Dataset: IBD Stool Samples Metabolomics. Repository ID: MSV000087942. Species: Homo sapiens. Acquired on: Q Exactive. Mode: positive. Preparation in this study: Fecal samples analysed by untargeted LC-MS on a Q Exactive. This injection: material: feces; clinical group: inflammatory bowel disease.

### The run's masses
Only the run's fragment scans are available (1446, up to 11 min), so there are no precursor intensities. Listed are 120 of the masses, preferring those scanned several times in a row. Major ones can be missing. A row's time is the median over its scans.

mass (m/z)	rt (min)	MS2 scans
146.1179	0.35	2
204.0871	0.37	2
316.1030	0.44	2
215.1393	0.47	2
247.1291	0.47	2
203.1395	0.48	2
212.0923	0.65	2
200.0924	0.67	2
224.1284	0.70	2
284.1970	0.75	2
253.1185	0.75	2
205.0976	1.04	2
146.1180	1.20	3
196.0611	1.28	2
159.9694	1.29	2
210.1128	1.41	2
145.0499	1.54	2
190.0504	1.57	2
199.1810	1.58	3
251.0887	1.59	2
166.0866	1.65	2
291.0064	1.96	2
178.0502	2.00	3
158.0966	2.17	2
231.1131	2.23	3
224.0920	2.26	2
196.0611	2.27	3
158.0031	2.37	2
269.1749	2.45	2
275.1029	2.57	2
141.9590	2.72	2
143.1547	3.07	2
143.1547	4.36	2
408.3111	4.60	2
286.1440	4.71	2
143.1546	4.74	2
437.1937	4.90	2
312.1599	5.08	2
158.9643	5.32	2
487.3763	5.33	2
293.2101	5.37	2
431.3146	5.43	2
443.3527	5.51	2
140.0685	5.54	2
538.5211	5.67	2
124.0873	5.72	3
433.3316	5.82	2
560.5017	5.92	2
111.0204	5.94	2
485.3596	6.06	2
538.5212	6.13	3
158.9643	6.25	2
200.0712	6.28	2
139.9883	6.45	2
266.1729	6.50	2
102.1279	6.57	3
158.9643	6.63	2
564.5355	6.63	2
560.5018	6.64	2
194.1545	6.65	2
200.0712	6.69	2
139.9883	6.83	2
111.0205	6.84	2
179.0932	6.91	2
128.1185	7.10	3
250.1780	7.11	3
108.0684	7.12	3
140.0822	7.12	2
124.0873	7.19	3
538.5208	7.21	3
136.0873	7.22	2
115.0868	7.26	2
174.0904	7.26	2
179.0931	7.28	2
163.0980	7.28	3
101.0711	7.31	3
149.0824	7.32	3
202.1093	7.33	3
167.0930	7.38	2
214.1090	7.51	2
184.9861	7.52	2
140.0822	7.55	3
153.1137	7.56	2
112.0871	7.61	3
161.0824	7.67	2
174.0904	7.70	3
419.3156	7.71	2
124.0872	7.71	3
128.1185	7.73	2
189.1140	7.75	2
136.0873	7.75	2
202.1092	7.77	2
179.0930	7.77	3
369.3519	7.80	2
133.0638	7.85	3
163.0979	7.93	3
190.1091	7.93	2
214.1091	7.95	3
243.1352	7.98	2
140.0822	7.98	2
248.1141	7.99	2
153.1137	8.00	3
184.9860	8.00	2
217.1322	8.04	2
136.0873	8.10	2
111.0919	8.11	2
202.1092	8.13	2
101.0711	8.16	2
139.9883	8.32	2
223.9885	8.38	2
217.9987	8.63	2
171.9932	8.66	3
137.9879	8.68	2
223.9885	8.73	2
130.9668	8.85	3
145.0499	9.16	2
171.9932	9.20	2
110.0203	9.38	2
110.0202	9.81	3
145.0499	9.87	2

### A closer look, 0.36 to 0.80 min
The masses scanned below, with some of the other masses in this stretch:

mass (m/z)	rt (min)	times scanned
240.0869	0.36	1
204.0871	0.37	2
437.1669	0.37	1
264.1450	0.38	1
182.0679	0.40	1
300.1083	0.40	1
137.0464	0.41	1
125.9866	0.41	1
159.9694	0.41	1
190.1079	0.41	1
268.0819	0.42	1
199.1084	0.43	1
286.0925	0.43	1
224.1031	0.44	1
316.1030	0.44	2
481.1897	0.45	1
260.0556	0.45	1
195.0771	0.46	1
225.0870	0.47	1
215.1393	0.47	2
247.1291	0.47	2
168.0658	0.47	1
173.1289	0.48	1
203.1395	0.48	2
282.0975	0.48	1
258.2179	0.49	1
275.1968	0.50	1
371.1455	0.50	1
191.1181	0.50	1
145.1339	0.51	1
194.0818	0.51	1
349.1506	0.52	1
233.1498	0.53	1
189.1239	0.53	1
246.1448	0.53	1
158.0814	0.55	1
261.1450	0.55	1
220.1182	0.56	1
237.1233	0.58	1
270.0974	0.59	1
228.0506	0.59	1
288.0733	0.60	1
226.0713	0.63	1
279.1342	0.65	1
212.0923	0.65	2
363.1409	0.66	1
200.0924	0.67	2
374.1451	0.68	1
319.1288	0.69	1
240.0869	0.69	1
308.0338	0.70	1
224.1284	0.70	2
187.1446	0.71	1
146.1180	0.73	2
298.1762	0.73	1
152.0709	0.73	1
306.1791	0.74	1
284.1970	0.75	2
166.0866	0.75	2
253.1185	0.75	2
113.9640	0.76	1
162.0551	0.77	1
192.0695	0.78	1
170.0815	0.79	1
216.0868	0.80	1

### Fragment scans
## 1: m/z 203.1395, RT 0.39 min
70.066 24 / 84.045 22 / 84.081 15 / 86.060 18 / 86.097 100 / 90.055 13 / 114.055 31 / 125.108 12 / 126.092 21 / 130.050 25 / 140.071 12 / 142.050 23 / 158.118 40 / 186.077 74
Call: C9H19N2O3+; most likely C9H18N2O3 as [M+H]+. No structure assigned.
Assigned peaks:
  70.066: C4H8N+
  84.045: C4H6NO+
  84.081: C5H10N+
  86.060: C4H8NO+
  86.097: C5H12N+
  90.055: C3H8NO2+
  114.055: C5H8NO2+
  125.108: C7H13N2+
  126.092: C7H12NO+
  130.050: C5H8NO3+
  140.071: C7H10NO2+
  158.118: C8H16NO2+

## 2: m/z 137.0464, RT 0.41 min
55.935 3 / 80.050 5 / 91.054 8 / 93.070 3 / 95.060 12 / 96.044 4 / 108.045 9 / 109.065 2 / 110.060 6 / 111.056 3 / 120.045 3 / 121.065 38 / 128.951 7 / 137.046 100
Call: C5H5N4O+; most likely C5H4N4O as [M+H]+. No structure assigned.

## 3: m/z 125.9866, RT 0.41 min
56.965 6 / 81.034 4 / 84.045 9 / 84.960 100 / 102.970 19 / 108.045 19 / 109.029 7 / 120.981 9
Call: Probably not a sample metabolite as such: calcium adduct ion, CaC3H4NO2+.

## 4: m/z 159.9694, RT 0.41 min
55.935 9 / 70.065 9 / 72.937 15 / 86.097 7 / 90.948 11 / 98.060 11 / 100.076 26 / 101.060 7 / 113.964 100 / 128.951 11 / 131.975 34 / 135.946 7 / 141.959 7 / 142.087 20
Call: Probably not a sample metabolite as such: iron adduct ion, FeC3H6NO3+. A better scan would help confirm this.

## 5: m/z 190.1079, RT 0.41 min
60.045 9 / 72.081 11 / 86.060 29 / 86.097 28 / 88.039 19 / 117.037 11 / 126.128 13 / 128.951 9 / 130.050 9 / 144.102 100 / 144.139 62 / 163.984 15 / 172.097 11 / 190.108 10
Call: Ion formula C8H16NO4+; adduct and structure open. Class: Carboxylic acids and derivatives. A better scan would help confirm this.
Assigned peaks:
  60.045: C2H6NO+
  72.081: C4H10N+
  86.060: C4H8NO+
  86.097: C5H12N+
  88.039: C3H6NO2+
  130.050: C5H8NO3+
  144.102: C7H14NO2+
  172.097: C8H14NO3+
  190.108: precursor

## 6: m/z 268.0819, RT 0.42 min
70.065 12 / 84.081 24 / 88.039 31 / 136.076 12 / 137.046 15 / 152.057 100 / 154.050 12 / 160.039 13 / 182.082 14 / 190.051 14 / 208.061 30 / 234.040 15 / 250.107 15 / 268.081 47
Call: Ion formula probably C12H14NO6+.
Possible structures for C12H13NO6 [M+H]+ (probability):
  O=C(O)CCc1cc(O)c2n(c1=O)C(C(=O)O)CC2, p=0.14
  Methyl(2-acetoxy-2-(2-carboxy-4-amino-phenyl))acetate, COC(=O)C(OC(C)=O)c1ccc(N)cc1C(=O)O, p=0.06
  other, p=0.80
Assigned peaks:
  70.065: C4H8N+
  84.081: C5H10N+
  88.039: C3H6NO2+
  136.076: C8H10NO+
  154.050: C7H8NO3+
  160.039: C9H6NO2+
  182.082: C9H12NO3+
  190.051: C10H8NO3+
  208.061: C10H10NO4+
  234.040: C11H8NO5+
  268.081: precursor

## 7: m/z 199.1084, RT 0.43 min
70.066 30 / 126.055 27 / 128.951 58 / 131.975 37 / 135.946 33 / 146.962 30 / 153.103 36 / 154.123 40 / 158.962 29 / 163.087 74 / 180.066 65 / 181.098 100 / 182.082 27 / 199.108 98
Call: Ion formula probably C9H15N2O3+.
Assigned peaks:
  70.066: C4H8N+
  126.055: C6H8NO2+
  153.103: C8H13N2O+
  163.087: C9H11N2O+
  181.098: C9H13N2O2+
  182.082: C9H12NO3+
  199.108: precursor

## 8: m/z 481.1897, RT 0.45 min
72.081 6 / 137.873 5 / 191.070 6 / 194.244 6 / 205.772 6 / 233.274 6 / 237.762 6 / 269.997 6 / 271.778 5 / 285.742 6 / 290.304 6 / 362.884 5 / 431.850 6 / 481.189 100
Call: Ion formula probably C18H34NaO13+. A better scan would help confirm this.

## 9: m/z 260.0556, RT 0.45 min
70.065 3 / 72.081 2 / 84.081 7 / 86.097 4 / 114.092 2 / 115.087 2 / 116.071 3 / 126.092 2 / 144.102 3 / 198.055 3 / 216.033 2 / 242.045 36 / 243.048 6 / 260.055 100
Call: C13H10NO5+; most likely C13H9NO5 as [M+H]+. No structure assigned.
Assigned peaks:
  198.055: C12H8NO2+
  242.045: C13H8NO4+
  260.055: precursor

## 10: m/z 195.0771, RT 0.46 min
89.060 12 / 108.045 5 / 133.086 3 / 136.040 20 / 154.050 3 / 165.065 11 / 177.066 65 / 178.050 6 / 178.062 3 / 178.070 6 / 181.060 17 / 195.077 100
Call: C9H11N2O3+; most likely C9H10N2O3 as [M+H]+. No structure assigned.
Possible structures for C9H10N2O3 [M+H]+ (probability):
  5-acetamido-2-aminobenzoic acid, CC(=O)Nc1ccc(N)c(C(=O)O)c1, p=0.14
  other, p=0.86
Assigned peaks:
  108.045: C6H6NO+
  136.040: C7H6NO2+
  154.050: C7H8NO3+
  177.066: C9H9N2O2+
  178.050: C9H8NO3+
  195.077: precursor

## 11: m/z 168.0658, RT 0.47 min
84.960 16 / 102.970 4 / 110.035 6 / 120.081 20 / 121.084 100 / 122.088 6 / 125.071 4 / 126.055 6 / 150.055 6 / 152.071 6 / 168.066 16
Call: Ion formula probably C8H10NO3+. A better scan would help confirm this. Some main peaks are unassigned, so the spectrum may be mixed.

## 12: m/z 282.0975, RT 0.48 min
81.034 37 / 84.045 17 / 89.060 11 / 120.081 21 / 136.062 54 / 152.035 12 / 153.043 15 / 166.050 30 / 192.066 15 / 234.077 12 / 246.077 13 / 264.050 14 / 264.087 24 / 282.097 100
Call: Ion formula C13H16NO6+; adduct and structure open.
Assigned peaks:
  81.034: C5H5O+
  84.045: C4H6NO+
  89.060: C4H9O2+
  120.081: C8H10N+
  152.035: C7H6NO3+
  153.043: C7H7NO3+•
  166.050: C8H8NO3+
  192.066: C10H10NO3+
  234.077: C12H12NO4+
  246.077: C13H12NO4+
  264.087: C13H14NO5+
  282.097: precursor

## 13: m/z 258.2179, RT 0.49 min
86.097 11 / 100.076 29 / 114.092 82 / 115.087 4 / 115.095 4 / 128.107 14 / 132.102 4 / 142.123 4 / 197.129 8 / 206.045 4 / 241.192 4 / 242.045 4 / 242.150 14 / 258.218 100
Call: C13H28N3O2+; most likely C13H27N3O2 as [M+H]+. No structure assigned.
Assigned peaks:
  86.097: C5H12N+
  100.076: C5H10NO+
  114.092: C6H12NO+
  115.087: C5H11N2O+
  128.107: C7H14NO+
  132.102: C6H14NO2+
  142.123: C8H16NO+
  241.192: C13H25N2O2+
  258.218: precursor

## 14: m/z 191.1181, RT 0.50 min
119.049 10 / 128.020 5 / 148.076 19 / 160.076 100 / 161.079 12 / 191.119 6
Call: [M+H]+ of C11H14N2O, probably N-Methylserotonin, CNCCc1c[nH]c2ccc(O)cc12. Class: Indoles and derivatives.
Possible structures for C11H14N2O [M+H]+ (probability):
  N-Methylserotonin, CNCCc1c[nH]c2ccc(O)cc12, p=0.74
  other, p=0.26
Assigned peaks:
  119.049: C8H7O+
  148.076: C9H10NO+
  160.076: C10H10NO+
  191.119: precursor

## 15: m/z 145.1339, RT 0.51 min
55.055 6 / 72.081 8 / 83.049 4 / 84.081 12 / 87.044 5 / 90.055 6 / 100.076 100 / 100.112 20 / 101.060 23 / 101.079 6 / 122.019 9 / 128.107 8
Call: C7H17N2O+; most likely C7H16N2O as [M+H]+. No structure assigned.
Assigned peaks:
  55.055: C4H7+
  72.081: C4H10N+
  84.081: C5H10N+
  100.076: C5H10NO+
  100.112: C6H14N+
  128.107: C7H14NO+

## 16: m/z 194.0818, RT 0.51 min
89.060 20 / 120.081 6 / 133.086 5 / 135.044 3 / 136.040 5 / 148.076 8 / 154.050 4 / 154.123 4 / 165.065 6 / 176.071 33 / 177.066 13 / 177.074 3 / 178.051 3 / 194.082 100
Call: Ion formula probably C10H12NO3+.
Assigned peaks:
  89.060: C4H9O2+
  120.081: C8H10N+
  135.044: C8H7O2+
  136.040: C7H6NO2+
  148.076: C9H10NO+
  154.050: C7H8NO3+
  176.071: C10H10NO2+
  178.051: C9H8NO3+
  194.082: precursor

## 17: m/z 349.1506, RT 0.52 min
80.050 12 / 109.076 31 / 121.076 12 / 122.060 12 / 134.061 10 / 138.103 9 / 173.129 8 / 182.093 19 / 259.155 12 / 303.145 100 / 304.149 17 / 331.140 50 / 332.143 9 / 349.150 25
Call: Ion formula probably C16H21N4O5+.
Assigned peaks:
  80.050: C5H6N+
  109.076: C6H9N2+
  121.076: C7H9N2+
  122.060: C7H8NO+
  134.061: C8H8NO+
  138.103: C7H12N3+
  173.129: C8H17N2O2+
  182.093: C8H12N3O2+
  259.155: C14H19N4O+
  303.145: C15H19N4O3+
  331.140: C16H19N4O4+
  349.150: precursor

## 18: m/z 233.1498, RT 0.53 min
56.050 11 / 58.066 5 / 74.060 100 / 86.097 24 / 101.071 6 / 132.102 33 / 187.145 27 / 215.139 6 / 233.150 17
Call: C10H21N2O4+; most likely C10H20N2O4 as [M+H]+. No structure assigned. Class: Carboxylic acids and derivatives.
Assigned peaks:
  56.050: C3H6N+
  58.066: C3H8N+
  74.060: C3H8NO+
  86.097: C5H12N+
  101.071: C4H9N2O+
  132.102: C6H14NO2+
  187.145: C9H19N2O2+
  215.139: C10H19N2O3+
  233.150: precursor

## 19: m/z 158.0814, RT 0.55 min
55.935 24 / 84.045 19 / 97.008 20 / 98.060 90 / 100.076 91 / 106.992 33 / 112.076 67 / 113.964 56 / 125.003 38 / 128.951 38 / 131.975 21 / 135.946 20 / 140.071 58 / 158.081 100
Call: C7H12NO3+; most likely C7H11NO3 as [M+H]+. No structure assigned.
Possible structures for C7H11NO3 [M+H]+ (probability):
  N-acetylproline, CC(=O)N1CCCC1C(=O)O, p=0.14
  other, p=0.86
Assigned peaks:
  84.045: C4H6NO+
  98.060: C5H8NO+
  100.076: C5H10NO+
  112.076: C6H10NO+
  140.071: C7H10NO2+
  158.081: precursor

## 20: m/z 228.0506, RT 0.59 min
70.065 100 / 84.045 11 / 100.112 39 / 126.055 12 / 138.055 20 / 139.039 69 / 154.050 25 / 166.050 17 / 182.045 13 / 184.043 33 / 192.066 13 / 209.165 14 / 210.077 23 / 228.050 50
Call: Ion formula C9H10NO6+; adduct and structure open.

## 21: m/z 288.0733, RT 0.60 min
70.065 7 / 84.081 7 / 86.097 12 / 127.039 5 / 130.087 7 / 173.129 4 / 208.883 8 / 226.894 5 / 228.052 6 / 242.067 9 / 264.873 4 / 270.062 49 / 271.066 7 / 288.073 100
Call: Ion formula probably C11H15N2O5S+. The selected precursor is its M+1 isotope peak.

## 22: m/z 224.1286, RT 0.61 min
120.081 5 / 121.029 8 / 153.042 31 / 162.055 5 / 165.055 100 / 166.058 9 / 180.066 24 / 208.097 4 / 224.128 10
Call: C12H18NO3+; most likely C12H18NO3 as [M]+. No structure assigned.
Possible structures for C12H18NO3 [M]+ (probability):
  4-Hydroxybenzoylcholine, C[N+](C)(C)CCOC(=O)c1ccc(O)cc1, p=0.29
  other, p=0.71
Assigned peaks:
  120.081: C8H10N+
  121.029: C7H5O2+
  153.042: C7H7NO3+•
  162.055: C9H8NO2+
  165.055: C9H9O3+
  180.066: C9H10NO3+
  208.097: C11H14NO3+
  224.128: precursor

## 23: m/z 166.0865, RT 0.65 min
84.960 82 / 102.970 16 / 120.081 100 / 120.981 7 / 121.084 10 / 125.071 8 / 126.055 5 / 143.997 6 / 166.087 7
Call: [M+H]+ of C9H11NO2, probably Phenylalanine, NC(Cc1ccccc1)C(=O)O.
Possible structures for C9H11NO2 [M+H]+ (probability):
  Phenylalanine, NC(Cc1ccccc1)C(=O)O, p=0.82
  other, p=0.18
Assigned peaks:
  120.081: C8H10N+ phenylalanine immonium
  126.055: C6H8NO2+
  166.087: precursor

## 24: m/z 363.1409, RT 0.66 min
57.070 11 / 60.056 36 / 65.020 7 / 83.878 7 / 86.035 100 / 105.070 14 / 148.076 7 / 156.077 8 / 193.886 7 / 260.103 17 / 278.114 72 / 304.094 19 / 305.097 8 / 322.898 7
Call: Fragments with one fitting formula: 156.077 C6H10N3O2+, 105.070 C8H9+, 57.070 C4H9+.

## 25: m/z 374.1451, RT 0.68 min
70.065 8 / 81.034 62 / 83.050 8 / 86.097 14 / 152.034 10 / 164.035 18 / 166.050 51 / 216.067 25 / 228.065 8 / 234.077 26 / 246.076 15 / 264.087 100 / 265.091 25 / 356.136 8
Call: Ion formula probably C16H24NO9+. A better scan would help confirm this.
Assigned peaks:
  81.034: C5H5O+
  83.050: C5H7O+
  152.034: C7H6NO3+
  164.035: C8H6NO3+
  166.050: C8H8NO3+
  228.065: C13H10NO3+
  246.076: C13H12NO4+
  264.087: C13H14NO5+
  356.136: C16H22NO8+

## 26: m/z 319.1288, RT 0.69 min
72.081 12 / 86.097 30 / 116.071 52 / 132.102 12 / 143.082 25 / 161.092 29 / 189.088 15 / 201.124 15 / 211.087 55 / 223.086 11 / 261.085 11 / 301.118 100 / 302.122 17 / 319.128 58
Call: Likely metal adduct ion.

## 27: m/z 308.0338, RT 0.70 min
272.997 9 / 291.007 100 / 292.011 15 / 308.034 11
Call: Ion formula probably C12H10N3O5S+.
Assigned peaks:
  291.007: C12H7N2O5S+
  308.034: precursor

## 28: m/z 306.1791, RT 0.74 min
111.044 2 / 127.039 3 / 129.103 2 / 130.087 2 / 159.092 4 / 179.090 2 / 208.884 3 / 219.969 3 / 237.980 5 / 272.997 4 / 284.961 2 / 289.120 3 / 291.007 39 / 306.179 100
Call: Ion formula C14H25N3NaO3+; adduct and structure open. This ion alone may not settle the call.

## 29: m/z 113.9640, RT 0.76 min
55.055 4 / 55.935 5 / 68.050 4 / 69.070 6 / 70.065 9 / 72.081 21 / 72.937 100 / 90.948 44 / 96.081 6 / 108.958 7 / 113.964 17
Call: Probably not a sample metabolite as such: iron adduct ion, FeC2H4NO+.

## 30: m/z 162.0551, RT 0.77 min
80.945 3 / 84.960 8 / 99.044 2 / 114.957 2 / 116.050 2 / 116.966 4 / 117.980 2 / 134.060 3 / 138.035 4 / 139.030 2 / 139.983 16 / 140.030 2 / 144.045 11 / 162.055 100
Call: Ion formula probably C9H8NO2+.

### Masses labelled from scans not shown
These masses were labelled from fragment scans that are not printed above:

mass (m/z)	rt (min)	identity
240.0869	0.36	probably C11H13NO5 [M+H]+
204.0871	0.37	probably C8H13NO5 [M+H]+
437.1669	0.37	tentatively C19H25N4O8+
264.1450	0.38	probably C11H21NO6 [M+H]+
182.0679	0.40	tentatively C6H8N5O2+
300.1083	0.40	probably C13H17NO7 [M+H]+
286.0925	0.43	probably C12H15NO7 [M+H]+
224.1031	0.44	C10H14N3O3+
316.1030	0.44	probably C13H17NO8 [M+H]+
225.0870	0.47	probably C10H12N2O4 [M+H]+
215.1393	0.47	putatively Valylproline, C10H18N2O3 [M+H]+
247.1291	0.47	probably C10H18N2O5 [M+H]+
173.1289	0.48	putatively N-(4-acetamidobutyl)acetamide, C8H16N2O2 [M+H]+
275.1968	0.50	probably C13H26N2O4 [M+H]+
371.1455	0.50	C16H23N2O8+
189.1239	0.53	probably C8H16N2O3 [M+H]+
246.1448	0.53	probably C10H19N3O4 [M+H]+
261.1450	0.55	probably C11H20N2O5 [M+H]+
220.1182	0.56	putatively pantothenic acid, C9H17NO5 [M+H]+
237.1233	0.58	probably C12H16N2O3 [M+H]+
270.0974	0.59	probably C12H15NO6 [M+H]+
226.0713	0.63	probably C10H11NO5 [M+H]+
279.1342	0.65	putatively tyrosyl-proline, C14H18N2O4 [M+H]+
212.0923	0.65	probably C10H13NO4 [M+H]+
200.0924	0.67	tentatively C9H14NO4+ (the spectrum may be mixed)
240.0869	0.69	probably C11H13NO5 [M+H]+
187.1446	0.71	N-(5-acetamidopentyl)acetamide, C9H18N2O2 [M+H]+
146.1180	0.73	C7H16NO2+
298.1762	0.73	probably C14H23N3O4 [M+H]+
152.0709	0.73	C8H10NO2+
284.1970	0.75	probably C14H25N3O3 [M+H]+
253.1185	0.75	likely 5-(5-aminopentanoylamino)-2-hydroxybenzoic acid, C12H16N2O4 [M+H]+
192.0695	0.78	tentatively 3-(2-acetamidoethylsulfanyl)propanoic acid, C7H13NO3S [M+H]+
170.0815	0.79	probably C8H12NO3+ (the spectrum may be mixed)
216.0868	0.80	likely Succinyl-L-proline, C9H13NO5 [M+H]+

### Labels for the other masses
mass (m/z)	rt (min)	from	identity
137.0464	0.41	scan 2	probably C5H4N4O [M+H]+
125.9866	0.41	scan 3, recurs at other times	probably a calcium adduct ion (perhaps background, or a peak's tail)
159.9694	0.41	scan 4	probably an iron adduct ion
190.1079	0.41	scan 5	probably C8H16NO4+
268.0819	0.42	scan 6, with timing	probably [M+H-H2O]+ of the molecule that gives 286.0925 (C12H15NO7)
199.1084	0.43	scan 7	tentatively C9H15N2O3+
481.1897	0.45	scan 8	tentatively C18H34NaO13+
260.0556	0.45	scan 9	probably C13H9NO5 [M+H]+
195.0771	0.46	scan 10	probably C9H10N2O3 [M+H]+
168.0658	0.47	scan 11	tentatively C8H10NO3+ (the spectrum may be mixed)
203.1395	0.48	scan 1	probably C9H18N2O3 [M+H]+
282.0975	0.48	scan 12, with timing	probably [M+H-H2O]+ of the molecule that gives 300.1083 (C13H17NO7)
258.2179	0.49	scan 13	probably C13H27N3O2 [M+H]+
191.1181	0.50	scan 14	likely N-Methylserotonin, C11H14N2O [M+H]+
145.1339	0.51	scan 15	probably C7H16N2O [M+H]+
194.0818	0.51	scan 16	tentatively C10H12NO3+
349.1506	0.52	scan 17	tentatively C16H21N4O5+
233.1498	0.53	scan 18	probably C10H20N2O4 [M+H]+
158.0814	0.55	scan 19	probably C7H11NO3 [M+H]+
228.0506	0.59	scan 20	probably C9H10NO6+
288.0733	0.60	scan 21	perhaps an isotope peak of C11H15N2O5S+
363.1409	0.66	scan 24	unknown
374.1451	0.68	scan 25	tentatively C16H24NO9+
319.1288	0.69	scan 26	probably a metal adduct ion
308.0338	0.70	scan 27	tentatively C12H10N3O5S+
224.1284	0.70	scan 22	probably C12H18NO3 [M]+
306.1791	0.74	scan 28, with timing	probably [M+Na]+ of the molecule that gives 284.1970 (C14H25N3O3)
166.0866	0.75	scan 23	likely Phenylalanine, C9H11NO2 [M+H]+
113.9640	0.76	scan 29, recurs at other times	probably an iron adduct ion (perhaps background, or a peak's tail)
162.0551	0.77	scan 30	tentatively C9H8NO2+

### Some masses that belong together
- At 0.40 min, 2 masses probably come from one molecule, C13H17NO7: 300.1083 [M+H]+ and 282.0975 [M+H-H2O]+.
- At 0.43 min, 2 masses probably come from one molecule, C12H15NO7: 286.0925 [M+H]+ and 268.0819 [M+H-H2O]+.
- At 0.75 min, 2 masses probably come from one molecule, C14H25N3O3: 284.1970 [M+H]+ and 306.1791 [M+Na]+.